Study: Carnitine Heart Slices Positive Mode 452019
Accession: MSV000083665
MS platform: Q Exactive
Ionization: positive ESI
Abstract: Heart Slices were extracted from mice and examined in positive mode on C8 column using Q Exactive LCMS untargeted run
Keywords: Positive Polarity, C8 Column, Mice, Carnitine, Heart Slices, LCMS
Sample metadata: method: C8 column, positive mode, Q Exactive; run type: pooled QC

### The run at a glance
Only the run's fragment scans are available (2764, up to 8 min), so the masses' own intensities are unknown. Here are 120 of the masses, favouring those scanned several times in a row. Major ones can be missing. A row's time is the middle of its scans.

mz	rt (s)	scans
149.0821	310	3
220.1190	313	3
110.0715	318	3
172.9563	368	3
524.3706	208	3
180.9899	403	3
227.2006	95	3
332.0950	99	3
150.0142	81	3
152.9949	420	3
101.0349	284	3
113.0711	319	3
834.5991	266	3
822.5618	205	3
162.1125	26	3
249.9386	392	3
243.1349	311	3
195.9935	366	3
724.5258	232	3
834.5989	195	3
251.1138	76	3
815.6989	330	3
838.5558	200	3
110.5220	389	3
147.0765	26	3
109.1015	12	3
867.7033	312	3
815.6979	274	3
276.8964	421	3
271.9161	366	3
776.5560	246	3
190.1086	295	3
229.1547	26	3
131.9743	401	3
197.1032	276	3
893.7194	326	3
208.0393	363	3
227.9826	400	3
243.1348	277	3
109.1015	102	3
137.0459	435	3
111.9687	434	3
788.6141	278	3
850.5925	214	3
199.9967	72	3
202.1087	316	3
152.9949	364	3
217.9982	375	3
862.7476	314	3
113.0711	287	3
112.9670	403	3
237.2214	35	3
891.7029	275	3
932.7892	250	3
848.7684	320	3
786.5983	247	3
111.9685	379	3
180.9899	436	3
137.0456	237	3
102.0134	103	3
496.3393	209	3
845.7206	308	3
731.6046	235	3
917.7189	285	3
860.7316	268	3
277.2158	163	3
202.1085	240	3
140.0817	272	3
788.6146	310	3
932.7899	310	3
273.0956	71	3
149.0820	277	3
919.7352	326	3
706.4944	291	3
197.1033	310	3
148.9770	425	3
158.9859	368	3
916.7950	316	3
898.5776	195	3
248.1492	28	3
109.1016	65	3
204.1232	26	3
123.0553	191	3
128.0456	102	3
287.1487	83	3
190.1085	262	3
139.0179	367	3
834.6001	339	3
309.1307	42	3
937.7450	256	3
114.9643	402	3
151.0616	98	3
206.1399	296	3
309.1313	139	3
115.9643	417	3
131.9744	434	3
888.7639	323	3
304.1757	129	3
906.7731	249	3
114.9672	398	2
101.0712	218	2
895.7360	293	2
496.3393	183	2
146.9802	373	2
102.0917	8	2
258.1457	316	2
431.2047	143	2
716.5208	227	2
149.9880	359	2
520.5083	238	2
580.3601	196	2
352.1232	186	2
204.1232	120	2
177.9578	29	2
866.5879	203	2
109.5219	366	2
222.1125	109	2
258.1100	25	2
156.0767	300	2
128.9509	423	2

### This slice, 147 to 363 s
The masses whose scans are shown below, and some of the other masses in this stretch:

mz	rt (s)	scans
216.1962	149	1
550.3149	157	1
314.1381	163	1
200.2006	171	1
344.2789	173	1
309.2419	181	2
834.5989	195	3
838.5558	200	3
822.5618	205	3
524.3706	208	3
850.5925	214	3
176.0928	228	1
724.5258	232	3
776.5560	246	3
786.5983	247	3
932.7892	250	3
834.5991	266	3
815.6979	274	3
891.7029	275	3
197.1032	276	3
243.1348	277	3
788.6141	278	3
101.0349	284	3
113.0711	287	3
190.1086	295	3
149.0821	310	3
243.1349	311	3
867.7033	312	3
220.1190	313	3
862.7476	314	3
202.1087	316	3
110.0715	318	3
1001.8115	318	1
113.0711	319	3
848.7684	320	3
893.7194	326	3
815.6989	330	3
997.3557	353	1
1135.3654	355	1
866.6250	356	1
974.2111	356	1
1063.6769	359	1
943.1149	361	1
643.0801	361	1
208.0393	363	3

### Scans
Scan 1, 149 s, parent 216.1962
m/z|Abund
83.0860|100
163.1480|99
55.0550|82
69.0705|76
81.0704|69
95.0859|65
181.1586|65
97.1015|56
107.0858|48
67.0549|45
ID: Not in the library, but it fragments like 12-Hydroxy lauric acid (O=C(O)CCCCCCCCCCCO) offset by -0.9840 = +HN -O. Ion C12H26NO2+, neutral C12H25NO2. Reads as O replaced by NH (such as acid to amide). The formula is firmer than the structure.
Annotated peaks: 55.0550 C4H7+ (C8H19NO2 lost) | 67.0549 C5H7+ | 69.0705 C5H9+ (C7H17NO2 lost) | 81.0704 C6H9+ | 83.0860 C6H11+ (C6H15NO2 lost) | 95.0859 C7H11+ | 97.1015 C7H13+ (C5H13NO2 lost) | 107.0858 C8H11+ | 163.1480 C12H19+ (2 H2O + NH3 lost) | 181.1586 C12H21O+ (H2O + NH3 lost)

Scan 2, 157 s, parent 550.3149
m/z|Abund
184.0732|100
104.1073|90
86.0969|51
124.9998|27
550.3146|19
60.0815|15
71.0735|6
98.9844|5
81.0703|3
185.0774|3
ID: Composition C26H49NO9P+; not identified further. Likely class: Glycerophospholipids.
Annotated peaks: 60.0815 C3H10N+ | 86.0969 C5H12N+ | 98.9844 H4O4P+ | 104.1073 C5H14NO+ | 124.9998 C2H6O4P+ | 184.0732 C5H15NO4P+ | 550.3146 C26H49NO9P+ precursor

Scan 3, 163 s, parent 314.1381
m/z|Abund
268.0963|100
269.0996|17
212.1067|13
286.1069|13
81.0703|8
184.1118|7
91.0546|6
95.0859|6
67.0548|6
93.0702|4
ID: Composition C18H20NO4+; not identified further. Likely class: Coumarins and derivatives.
Annotated peaks: 67.0548 C5H7+ | 81.0703 C6H9+ | 91.0546 C7H7+ | 93.0702 C7H9+ | 95.0859 C7H11+ | 184.1118 C13H14N+ (C5H6O4 lost) | 212.1067 C14H14NO+ (C4H6O3 lost) | 268.0963 C16H14NO3+ (C2H6O lost) | 286.1069 C16H16NO4+ (C2H4 lost)

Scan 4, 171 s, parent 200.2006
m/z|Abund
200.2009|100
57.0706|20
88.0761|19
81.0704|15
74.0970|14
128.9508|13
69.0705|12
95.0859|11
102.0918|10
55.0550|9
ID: Composition C12H26NO+; not identified further.
Annotated peaks: 55.0550 C4H7+ (C8H19NO lost) | 57.0706 C4H9+ (C8H17NO lost) | 69.0705 C5H9+ (C7H17NO lost) | 81.0704 C6H9+ | 95.0859 C7H11+ | 200.2009 C12H26NO+ precursor

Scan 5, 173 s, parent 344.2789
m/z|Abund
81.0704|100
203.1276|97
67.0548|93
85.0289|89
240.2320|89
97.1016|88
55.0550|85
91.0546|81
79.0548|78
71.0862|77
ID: The ion is best explained as C19H38NO4+.
Annotated peaks: 55.0550 C4H7+ | 67.0548 C5H7+ | 71.0862 C5H11+ | 79.0548 C6H7+ | 81.0704 C6H9+ | 85.0289 C4H5O2+ | 91.0546 C7H7+ | 97.1016 C7H13+ | 203.1276 C10H19O4+ (C9H19N lost) | 240.2320 C15H30NO+ (C4H8O3 lost)

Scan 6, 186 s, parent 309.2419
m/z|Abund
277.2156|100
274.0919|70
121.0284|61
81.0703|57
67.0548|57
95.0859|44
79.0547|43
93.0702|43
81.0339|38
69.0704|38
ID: Likely formula C19H32O3 ([M+H]+, ion C19H33O3+). Likely class: Fatty Acyls.
Annotated peaks: 67.0548 C5H7+ | 69.0704 C5H9+ | 79.0547 C6H7+ | 81.0339 C5H5O+ | 81.0703 C6H9+ | 93.0702 C7H9+ | 95.0859 C7H11+ | 121.0284 C7H5O2+ | 277.2156 C18H29O2+ (CH4O lost)

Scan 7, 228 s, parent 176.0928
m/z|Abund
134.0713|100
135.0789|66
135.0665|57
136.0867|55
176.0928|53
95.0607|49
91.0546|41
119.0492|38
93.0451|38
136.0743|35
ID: Best ion formula, uncertain: C8H10N5+.
Annotated peaks: 93.0451 C5H5N2+ (C3H5N3 lost) | 95.0607 C5H7N2+ (C3H3N3 lost) | 134.0713 C7H8N3+ (CH2N2 lost) | 135.0665 C6H7N4+ (C2H3N lost) | 135.0789 C7H9N3+• | 136.0743 C6H8N4+• | 136.0867 C7H10N3+ (CN2 lost) | 176.0928 C8H10N5+ precursor

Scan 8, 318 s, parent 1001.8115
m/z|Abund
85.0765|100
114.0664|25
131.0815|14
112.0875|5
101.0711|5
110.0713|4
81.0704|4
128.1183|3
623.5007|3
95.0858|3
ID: By mass alone: 131.0815 C5H11N2O2+, 114.0664 C4H8N3O+, 85.0765 C4H9N2+. No formula scored well. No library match.

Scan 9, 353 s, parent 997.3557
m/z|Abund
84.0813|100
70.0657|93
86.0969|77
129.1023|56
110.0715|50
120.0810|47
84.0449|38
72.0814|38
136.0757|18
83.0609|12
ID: By mass alone: 120.0810 C8H10N+, 110.0715 C5H8N3+, 86.0969 C5H12N+, 84.0813 C5H10N+, 84.0449 C4H6NO+, 83.0609 C4H7N2+, 72.0814 C4H10N+, 70.0657 C4H8N+. No formula scored well. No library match.

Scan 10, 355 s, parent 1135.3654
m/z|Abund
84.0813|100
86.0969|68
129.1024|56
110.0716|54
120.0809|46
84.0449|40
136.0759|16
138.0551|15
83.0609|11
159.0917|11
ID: By mass alone: 159.0917 C10H11N2+, 120.0809 C8H10N+, 110.0716 C5H8N3+, 86.0969 C5H12N+, 84.0813 C5H10N+, 84.0449 C4H6NO+, 83.0609 C4H7N2+. No formula scored well. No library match.

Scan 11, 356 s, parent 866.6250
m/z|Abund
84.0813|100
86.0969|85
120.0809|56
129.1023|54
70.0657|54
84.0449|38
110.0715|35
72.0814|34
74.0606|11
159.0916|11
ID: By mass alone: 159.0916 C10H11N2+, 120.0809 C8H10N+, 110.0715 C5H8N3+, 86.0969 C5H12N+, 84.0813 C5H10N+, 84.0449 C4H6NO+, 74.0606 C3H8NO+, 72.0814 C4H10N+, 70.0657 C4H8N+. No formula scored well. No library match.

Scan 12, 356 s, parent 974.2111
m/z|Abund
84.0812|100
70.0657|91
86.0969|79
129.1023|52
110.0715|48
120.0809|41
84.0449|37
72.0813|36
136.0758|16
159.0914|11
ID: By mass alone: 159.0914 C10H11N2+, 120.0809 C8H10N+, 110.0715 C5H8N3+, 86.0969 C5H12N+, 84.0812 C5H10N+, 84.0449 C4H6NO+, 72.0813 C4H10N+, 70.0657 C4H8N+. No formula scored well. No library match.

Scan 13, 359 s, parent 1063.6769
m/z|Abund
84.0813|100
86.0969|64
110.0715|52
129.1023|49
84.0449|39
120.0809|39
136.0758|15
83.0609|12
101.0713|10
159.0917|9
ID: By mass alone: 159.0917 C10H11N2+, 120.0809 C8H10N+, 110.0715 C5H8N3+, 101.0713 C4H9N2O+, 86.0969 C5H12N+, 84.0813 C5H10N+, 84.0449 C4H6NO+, 83.0609 C4H7N2+. No formula scored well. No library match.

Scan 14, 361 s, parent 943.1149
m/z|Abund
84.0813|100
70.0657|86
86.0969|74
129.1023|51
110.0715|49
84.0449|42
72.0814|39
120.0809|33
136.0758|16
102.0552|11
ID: By mass alone: 120.0809 C8H10N+, 110.0715 C5H8N3+, 102.0552 C4H8NO2+, 86.0969 C5H12N+, 84.0813 C5H10N+, 84.0449 C4H6NO+, 72.0814 C4H10N+, 70.0657 C4H8N+. No formula scored well. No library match.

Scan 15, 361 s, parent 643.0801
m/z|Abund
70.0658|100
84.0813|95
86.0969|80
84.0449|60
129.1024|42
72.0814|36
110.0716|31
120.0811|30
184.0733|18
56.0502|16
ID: By mass alone: 120.0811 C8H10N+, 110.0716 C5H8N3+, 86.0969 C5H12N+, 84.0813 C5H10N+, 84.0449 C4H6NO+, 72.0814 C4H10N+, 70.0658 C4H8N+, 56.0502 C3H6N+. No formula scored well. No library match.

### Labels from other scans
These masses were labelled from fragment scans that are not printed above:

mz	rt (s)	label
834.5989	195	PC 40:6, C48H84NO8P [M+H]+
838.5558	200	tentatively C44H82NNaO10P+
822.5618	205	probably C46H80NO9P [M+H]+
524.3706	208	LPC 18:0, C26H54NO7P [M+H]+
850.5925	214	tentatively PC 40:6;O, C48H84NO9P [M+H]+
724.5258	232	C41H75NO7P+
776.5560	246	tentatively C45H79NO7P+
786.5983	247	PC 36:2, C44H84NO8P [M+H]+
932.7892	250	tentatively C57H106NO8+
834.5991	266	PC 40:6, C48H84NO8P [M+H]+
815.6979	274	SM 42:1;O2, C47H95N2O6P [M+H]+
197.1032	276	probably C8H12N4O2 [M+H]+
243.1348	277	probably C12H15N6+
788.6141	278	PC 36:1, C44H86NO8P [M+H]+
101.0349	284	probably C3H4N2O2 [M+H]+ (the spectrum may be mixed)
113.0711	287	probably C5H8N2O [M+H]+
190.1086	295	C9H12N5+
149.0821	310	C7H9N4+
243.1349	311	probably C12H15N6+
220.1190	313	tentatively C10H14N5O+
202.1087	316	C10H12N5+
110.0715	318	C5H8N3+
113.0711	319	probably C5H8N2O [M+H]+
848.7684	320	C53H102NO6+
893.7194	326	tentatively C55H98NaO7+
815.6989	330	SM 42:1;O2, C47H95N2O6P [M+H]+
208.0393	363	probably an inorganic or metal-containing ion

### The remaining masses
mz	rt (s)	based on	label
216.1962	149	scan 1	C12H26NO2+
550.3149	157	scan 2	C26H49NO9P+
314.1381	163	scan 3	C18H20NO4+
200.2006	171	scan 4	C12H26NO+
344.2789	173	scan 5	C19H38NO4+
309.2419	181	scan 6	probably C19H32O3 [M+H]+
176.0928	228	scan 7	tentatively C8H10N5+
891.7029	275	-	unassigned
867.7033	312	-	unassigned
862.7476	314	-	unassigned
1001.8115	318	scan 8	unassigned
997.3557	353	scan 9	unassigned
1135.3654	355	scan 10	unassigned
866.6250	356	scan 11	unassigned
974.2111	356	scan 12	unassigned
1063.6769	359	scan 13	unassigned
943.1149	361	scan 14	unassigned
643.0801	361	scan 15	unassigned